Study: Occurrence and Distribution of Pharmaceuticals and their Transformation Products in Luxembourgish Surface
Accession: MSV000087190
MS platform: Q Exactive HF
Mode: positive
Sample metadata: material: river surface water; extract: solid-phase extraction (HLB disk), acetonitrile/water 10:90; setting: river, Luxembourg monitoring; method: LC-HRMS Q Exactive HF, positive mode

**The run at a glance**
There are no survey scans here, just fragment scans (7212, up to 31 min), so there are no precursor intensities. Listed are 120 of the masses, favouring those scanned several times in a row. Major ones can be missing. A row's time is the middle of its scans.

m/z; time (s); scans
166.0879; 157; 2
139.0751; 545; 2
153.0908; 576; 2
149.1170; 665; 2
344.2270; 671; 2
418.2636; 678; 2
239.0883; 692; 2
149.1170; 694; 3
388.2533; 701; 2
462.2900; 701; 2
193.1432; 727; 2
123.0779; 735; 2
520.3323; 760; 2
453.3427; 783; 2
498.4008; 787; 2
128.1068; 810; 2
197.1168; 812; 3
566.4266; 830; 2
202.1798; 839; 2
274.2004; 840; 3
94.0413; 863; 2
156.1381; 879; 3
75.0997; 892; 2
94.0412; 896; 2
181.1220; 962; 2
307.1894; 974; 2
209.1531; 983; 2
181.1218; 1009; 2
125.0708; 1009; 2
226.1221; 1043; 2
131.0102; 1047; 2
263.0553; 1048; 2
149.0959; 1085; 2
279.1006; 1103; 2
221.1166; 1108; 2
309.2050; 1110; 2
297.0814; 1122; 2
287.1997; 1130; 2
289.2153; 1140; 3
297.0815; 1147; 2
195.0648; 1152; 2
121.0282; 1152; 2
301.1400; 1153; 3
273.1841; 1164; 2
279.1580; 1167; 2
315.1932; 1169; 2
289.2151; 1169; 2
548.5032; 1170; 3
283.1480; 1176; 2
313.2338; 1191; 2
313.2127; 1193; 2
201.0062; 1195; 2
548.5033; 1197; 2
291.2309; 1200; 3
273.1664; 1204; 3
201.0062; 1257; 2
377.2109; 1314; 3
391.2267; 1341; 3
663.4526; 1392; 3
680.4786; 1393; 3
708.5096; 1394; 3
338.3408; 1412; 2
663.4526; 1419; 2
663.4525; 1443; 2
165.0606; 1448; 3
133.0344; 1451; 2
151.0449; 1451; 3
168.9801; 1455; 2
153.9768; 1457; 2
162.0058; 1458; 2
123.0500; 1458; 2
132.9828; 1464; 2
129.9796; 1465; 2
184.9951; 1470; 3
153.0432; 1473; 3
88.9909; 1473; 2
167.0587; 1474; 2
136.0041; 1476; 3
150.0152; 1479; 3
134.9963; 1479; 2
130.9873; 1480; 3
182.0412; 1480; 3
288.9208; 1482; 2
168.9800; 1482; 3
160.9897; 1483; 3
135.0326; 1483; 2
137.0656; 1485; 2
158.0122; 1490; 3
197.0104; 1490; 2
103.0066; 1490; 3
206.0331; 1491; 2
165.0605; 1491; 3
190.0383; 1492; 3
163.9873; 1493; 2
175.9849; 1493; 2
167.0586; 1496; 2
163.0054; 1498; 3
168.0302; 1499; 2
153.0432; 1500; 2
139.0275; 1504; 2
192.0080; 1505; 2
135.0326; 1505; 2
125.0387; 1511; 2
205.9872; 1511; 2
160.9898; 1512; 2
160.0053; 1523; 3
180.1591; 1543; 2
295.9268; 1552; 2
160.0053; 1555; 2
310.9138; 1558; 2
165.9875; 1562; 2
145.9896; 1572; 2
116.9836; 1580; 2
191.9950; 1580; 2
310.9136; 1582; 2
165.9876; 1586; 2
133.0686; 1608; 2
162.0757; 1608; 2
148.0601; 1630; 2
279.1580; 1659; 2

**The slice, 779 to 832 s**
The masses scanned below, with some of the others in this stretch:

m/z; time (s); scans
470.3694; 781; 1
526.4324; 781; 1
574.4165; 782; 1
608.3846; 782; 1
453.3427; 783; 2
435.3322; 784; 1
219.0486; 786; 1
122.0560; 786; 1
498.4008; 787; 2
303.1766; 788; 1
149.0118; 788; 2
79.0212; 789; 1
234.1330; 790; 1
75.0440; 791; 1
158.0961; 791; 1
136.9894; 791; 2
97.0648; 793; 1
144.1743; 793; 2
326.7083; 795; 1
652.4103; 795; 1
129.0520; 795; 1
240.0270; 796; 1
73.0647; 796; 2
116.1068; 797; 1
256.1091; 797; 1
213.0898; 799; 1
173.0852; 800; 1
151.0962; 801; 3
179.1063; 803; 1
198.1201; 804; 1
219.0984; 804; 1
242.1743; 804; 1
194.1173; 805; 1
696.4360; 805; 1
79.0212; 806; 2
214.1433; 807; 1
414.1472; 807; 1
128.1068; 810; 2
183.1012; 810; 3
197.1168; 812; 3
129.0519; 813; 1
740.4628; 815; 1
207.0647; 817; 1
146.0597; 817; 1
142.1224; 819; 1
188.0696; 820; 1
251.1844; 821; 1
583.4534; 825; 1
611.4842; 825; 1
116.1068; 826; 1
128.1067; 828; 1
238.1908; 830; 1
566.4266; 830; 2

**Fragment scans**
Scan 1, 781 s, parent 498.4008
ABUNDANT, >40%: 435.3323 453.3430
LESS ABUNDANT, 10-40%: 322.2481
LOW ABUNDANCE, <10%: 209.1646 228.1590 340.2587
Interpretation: Neutral losses: C2H7N to 453.3430.

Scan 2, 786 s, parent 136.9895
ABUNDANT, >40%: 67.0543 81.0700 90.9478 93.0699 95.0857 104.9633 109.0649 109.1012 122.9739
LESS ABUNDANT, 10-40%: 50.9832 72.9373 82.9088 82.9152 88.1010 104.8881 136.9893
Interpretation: Probably not a sample metabolite as such: iron adduct ion, FeC2H9O3+.

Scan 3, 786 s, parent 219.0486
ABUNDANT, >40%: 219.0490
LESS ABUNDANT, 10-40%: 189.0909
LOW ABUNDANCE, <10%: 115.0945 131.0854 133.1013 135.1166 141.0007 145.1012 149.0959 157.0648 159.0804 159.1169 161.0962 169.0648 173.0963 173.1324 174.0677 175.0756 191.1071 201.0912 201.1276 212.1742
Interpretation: Neutral losses: C6H6 to 141.0007. Low-mass fragments fit 131.0854 C10H11+.

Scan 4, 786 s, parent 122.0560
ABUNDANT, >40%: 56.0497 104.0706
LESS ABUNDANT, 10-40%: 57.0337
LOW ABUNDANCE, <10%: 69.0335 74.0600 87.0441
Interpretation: Low-mass fragments fit 57.0337 C3H5O+, 56.0497 C3H6N+.

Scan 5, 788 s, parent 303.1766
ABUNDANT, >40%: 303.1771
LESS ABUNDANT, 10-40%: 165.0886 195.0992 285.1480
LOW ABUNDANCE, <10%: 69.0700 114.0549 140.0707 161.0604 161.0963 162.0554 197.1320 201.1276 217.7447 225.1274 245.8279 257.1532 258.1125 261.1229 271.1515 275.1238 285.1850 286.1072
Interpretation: Ion formula probably C11H23N6O4+.
Fragment ions: 303.1771: C11H23N6O4+ (precursor) | 271.1515: C10H19N6O3+ loss of CH4O | 195.0992: C9H13N3O2+• | 165.0886: C6H9N6+ | 140.0707: C7H10NO2+ | 114.0549: C5H8NO2+ | 69.0700: C5H9+

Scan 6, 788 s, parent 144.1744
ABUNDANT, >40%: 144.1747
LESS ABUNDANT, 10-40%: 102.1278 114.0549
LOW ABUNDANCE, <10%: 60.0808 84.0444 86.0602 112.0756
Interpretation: Likely Tripropylamine, CCCN(CCC)CCC (C9H21N, [M+H]+).

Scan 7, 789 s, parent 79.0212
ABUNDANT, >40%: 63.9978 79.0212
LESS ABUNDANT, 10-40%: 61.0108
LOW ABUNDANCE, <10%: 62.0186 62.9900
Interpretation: Dimethyl sulfoxide, C[S+](C)[O-]; C2H6OS, [M+H]+. No standard was run.
Structure candidates for C2H6OS [M+H]+, most likely first: Dimethyl sulfoxide, C[S+](C)[O-], p=90% | none of these, p=10%
Fragment ions: 79.0212: C2H7OS+ (precursor) | 61.0108: C2H5S+ loss of H2O

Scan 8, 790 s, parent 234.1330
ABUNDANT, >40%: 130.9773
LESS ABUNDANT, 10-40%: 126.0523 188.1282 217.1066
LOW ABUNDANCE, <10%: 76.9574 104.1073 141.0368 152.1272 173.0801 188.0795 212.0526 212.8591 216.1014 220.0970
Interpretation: Ion formula probably C10H20NO5+. This scan alone may not settle the call.

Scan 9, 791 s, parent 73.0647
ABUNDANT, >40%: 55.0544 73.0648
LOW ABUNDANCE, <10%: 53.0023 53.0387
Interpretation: C4H9O+; most likely C4H8O as [M+H]+. No structure assigned. Class: Organooxygen compounds.
Structure candidates for C4H8O [M+H]+, most likely first: Butanone, CCC(C)=O, p=47% | 2-methylpropanal, CC(C)C=O, p=11% | none of these, p=42%
Fragment ions: 73.0648: C4H9O+ (precursor) | 55.0544: C4H7+ loss of H2O

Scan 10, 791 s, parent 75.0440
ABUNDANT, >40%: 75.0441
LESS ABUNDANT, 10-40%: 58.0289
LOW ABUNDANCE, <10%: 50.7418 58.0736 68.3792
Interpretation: C3H7O2+; most likely C3H6O2 as [M+H]+. No structure assigned.

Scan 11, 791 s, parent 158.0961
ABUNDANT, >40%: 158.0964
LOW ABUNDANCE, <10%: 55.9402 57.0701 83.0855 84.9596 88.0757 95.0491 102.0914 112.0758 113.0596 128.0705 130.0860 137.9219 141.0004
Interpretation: Low-mass fragments fit 57.0701 C4H9+.

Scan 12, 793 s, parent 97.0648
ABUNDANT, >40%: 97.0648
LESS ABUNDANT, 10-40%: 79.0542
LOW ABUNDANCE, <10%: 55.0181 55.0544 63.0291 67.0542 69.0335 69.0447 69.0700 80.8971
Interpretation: C6H9O+; most likely C6H8O as [M+H]+. No structure assigned.
Structure candidates for C6H8O [M+H]+, most likely first: 2-cyclohexen-1-one, O=C1C=CCCC1, p=25% | 3-methyl-2-cyclopenten-1-one, CC1=CC(=O)CC1, p=11% | CC1=CCCC1=O, p=6% | none of these, p=58%
Fragment ions: 97.0648: C6H9O+ (precursor) | 79.0542: C6H7+ loss of H2O | 69.0700: C5H9+ loss of CO | 69.0335: C4H5O+ loss of C2H4 | 67.0542: C5H7+ loss of CH2O | 55.0544: C4H7+ loss of C2H2O | 55.0181: C3H3O+ loss of C3H6

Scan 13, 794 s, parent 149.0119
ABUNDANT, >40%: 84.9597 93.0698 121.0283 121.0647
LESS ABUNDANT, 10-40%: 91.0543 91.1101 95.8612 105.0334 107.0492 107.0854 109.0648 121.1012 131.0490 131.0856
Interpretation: Not annotated.

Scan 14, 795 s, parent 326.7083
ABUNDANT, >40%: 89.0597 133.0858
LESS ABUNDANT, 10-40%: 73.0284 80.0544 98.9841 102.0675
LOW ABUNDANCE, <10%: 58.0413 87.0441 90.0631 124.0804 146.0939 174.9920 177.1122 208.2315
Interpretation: Low-mass fragments fit 89.0597 C4H9O2+, 87.0441 C4H7O2+, 73.0284 C3H5O2+. Often a marker: 89.0597 (polyethylene glycol unit); isomers are possible.

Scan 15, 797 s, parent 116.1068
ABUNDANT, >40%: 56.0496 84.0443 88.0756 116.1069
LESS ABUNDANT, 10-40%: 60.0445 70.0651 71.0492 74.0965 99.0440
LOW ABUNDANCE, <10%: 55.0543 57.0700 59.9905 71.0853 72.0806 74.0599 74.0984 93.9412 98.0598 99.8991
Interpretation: The ion is C6H14NO+.
Fragment ions: 116.1069: C6H14NO+ (precursor) | 88.0756: C4H10NO+ loss of C2H4 | 74.0965: C4H12N+ loss of C2H2O | 72.0806: C4H10N+ loss of C2H4O | 71.0492: C4H7O+ loss of C2H7N | 70.0651: C4H8N+ loss of C2H6O | 60.0445: C2H6NO+ loss of C4H8 | 57.0700: C4H9+ loss of C2H5NO | 56.0496: C3H6N+ loss of C3H8O

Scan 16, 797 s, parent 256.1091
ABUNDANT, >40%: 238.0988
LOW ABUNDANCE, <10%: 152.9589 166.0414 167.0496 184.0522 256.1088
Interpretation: [M+H]+ of C13H18ClNO2; best candidate, uncertain: Radafaxine, CC1NC(C)(C)COC1(O)c1cccc(Cl)c1.
Structure candidates for C13H18ClNO2 [M+H]+, most likely first: Radafaxine, CC1NC(C)(C)COC1(O)c1cccc(Cl)c1, p=58% | hydroxybupropion, CC(NC(C)(C)CO)C(=O)c1cccc(Cl)c1, p=28% | none of these, p=14%
Fragment ions: 256.1088: C13H19ClNO2+ (precursor) | 238.0988: C13H17ClNO+ loss of H2O | 184.0522: C9H11ClNO+ loss of C4H8O | 166.0414: C9H9ClN+ loss of C4H10O2

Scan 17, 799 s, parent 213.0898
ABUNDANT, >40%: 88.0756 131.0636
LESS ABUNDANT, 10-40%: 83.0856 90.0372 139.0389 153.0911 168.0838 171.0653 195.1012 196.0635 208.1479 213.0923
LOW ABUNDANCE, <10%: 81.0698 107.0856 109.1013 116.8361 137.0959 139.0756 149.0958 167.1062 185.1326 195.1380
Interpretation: Candidate ion formulas, none certain: C6H17N2O4S+, score 0.62. The first would be C6H16N2O4S as [M+H]+. Assuming C6H17N2O4S+: peaks explained: 196.0635 C6H14NO4S+, 131.0636 C5H11N2S+, 90.0372 C3H8NS+, 88.0756 C4H10NO+, 83.0856 C6H11+, 81.0698 C6H9+. Neutral losses: NH3 to 196.0635.

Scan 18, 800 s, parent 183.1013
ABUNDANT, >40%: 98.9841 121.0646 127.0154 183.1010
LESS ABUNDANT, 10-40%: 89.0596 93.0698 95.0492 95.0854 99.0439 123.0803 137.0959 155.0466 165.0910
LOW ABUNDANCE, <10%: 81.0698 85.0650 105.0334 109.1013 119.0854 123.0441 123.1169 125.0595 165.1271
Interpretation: C10H15O3+; most likely C10H14O3 as [M+H]+. No structure assigned.
Fragment ions: 183.1010: C10H15O3+ (precursor) | 165.0910: C10H13O2+ loss of H2O | 137.0959: C9H13O+ loss of CH2O2 | 125.0595: C7H9O2+ loss of C3H6O | 123.0803: C8H11O+ loss of C2H4O2 | 123.0441: C7H7O2+ loss of C3H8O | 121.0646: C8H9O+ loss of C2H6O2 | 119.0854: C9H11+ loss of CH2O2 + H2O | 109.1013: C8H13+ loss of C2H2O3 | 105.0334: C7H5O+ | 99.0439: C5H7O2+ loss of C5H8O | 95.0854: C7H11+ loss of C3H4O3 | 95.0492: C6H7O+ loss of C4H8O2 | 93.0698: C7H9+ loss of C3H6O3 | 89.0596: C4H9O2+ loss of C6H6O | 85.0650: C5H9O+ loss of C5H6O2 | 81.0698: C6H9+

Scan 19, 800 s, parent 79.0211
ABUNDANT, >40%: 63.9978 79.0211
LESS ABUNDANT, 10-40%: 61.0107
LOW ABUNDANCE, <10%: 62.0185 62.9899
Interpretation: Dimethyl sulfoxide, C[S+](C)[O-]; C2H6OS, [M+H]+. No standard was run.
Structure candidates for C2H6OS [M+H]+, most likely first: Dimethyl sulfoxide, C[S+](C)[O-], p=90% | none of these, p=10%
Fragment ions: 79.0211: C2H7OS+ (precursor) | 61.0107: C2H5S+ loss of H2O

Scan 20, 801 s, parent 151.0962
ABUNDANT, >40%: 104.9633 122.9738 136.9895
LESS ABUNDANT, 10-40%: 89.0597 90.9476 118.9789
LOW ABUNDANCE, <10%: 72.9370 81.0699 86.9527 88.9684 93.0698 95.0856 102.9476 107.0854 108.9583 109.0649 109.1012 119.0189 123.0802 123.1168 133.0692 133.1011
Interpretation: C6H15O4+; most likely C6H14O4 as [M+H]+. No structure assigned. Some main peaks are unassigned, so the spectrum may be mixed.

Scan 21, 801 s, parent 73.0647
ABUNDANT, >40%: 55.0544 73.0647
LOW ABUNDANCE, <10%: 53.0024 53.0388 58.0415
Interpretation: C4H9O+; most likely C4H8O as [M+H]+. No structure assigned. Class: Organooxygen compounds.
Structure candidates for C4H8O [M+H]+, most likely first: Butanone, CCC(C)=O, p=47% | 2-methylpropanal, CC(C)C=O, p=11% | none of these, p=42%
Fragment ions: 73.0647: C4H9O+ (precursor) | 55.0544: C4H7+ loss of H2O

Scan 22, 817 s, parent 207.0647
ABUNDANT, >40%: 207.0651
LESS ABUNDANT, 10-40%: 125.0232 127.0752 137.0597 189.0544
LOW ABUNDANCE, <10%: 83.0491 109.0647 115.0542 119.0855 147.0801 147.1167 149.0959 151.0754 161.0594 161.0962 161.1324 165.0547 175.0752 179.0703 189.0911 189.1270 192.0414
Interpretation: The ion is C11H11O4+.
Fragment ions: 207.0651: C11H11O4+ (precursor) | 192.0414: C10H8O4+• | 189.0544: C11H9O3+ loss of H2O | 179.0703: C10H11O3+ loss of CO | 165.0547: C9H9O3+ loss of C2H2O | 161.0594: C10H9O2+ loss of CH2O2 | 151.0754: C9H11O2+ loss of C2O2 | 137.0597: C8H9O2+ loss of C3H2O2 | 125.0232: C6H5O3+ loss of C5H6O | 119.0855: C9H11+ loss of C2O4 | 115.0542: C9H7+ loss of C2H4O4 | 109.0647: C7H9O+ loss of C4H2O3 | 83.0491: C5H7O+

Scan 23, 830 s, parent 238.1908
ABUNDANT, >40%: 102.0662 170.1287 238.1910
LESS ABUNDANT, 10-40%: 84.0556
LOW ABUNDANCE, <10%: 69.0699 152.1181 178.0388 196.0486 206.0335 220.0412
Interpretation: C13H24N3O+; most likely C13H23N3O as [M+H]+. No structure assigned.
Fragment ions: 238.1910: C13H24N3O+ (precursor) | 170.1287: C8H16N3O+ loss of C5H8 | 152.1181: C8H14N3+ loss of C5H10O | 102.0662: C3H8N3O+ | 84.0556: C3H6N3+ | 69.0699: C5H9+

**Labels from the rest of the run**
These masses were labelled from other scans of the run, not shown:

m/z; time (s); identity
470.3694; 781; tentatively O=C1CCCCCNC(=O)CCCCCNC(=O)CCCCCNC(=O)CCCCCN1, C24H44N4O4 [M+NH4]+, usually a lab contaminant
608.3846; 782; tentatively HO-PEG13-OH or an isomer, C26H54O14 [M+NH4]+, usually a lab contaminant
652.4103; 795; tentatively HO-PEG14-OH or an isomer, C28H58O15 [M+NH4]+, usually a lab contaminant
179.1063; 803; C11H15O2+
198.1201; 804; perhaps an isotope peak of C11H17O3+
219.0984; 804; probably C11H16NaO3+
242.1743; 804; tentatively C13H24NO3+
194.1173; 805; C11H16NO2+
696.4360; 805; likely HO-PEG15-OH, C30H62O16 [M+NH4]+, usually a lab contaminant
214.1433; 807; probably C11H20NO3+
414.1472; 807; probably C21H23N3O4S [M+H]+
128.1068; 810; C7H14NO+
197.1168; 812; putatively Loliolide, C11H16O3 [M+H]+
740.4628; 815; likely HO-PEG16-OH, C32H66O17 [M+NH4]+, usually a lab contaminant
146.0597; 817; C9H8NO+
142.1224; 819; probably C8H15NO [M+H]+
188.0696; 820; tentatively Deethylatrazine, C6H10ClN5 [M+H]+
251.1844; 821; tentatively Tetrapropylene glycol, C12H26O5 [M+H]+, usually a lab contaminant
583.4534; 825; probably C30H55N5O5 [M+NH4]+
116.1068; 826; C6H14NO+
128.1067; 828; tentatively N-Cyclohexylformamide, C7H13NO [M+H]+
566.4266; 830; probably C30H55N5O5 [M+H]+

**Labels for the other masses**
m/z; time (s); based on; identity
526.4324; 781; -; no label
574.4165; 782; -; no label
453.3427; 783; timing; probably [M+H]+ of the molecule that gives 470.3694 (tentatively O=C1CCCCCNC(=O)CCCCCNC(=O)CCCCCNC(=O)CCCCCN1), usually a lab contaminant
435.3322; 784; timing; probably [M+H-H2O]+ of the molecule that gives 470.3694 (tentatively O=C1CCCCCNC(=O)CCCCCNC(=O)CCCCCNC(=O)CCCCCN1), usually a lab contaminant
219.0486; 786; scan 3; no label
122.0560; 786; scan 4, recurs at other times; no label (perhaps background, or a peak's tail)
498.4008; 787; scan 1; no label
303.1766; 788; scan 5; tentatively C11H23N6O4+
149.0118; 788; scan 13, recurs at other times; no label (perhaps background, or a peak's tail)
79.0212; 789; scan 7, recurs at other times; Dimethyl sulfoxide, C2H6OS [M+H]+, usually a lab contaminant (perhaps background, or a peak's tail)
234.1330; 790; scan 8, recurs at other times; tentatively C10H20NO5+ (perhaps background, or a peak's tail)
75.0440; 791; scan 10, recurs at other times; probably C3H6O2 [M+H]+ (perhaps background, or a peak's tail)
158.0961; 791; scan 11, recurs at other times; no label (perhaps background, or a peak's tail)
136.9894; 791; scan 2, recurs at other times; probably an iron adduct ion (perhaps background, or a peak's tail)
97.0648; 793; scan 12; probably C6H8O [M+H]+
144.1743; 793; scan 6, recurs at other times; likely Tripropylamine, C9H21N [M+H]+, usually a lab contaminant (perhaps background, or a peak's tail)
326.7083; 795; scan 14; no label
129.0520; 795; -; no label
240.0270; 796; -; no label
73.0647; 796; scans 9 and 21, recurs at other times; probably C4H8O [M+H]+ (perhaps background, or a peak's tail)
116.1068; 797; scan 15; C6H14NO+
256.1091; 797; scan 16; tentatively Radafaxine, C13H18ClNO2 [M+H]+
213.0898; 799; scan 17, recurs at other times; no label (perhaps background, or a peak's tail)
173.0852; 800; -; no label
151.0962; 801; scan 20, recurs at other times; probably C6H14O4 [M+H]+ (the spectrum may be mixed) (perhaps background, or a peak's tail)
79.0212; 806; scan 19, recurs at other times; Dimethyl sulfoxide, C2H6OS [M+H]+, usually a lab contaminant (perhaps background, or a peak's tail)
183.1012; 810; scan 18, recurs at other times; probably C10H14O3 [M+H]+ (perhaps background, or a peak's tail)
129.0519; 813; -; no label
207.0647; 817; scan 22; C11H11O4+
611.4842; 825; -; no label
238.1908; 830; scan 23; probably C13H23N3O [M+H]+

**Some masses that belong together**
- At 781 s, 3 masses probably come from one molecule, tentatively O=C1CCCCCNC(=O)CCCCCNC(=O)CCCCCNC(=O)CCCCCN1 (C24H44N4O4), usually a lab contaminant: 470.3694 [M+NH4]+, 453.3427 [M+H]+ and 435.3322 [M+H-H2O]+.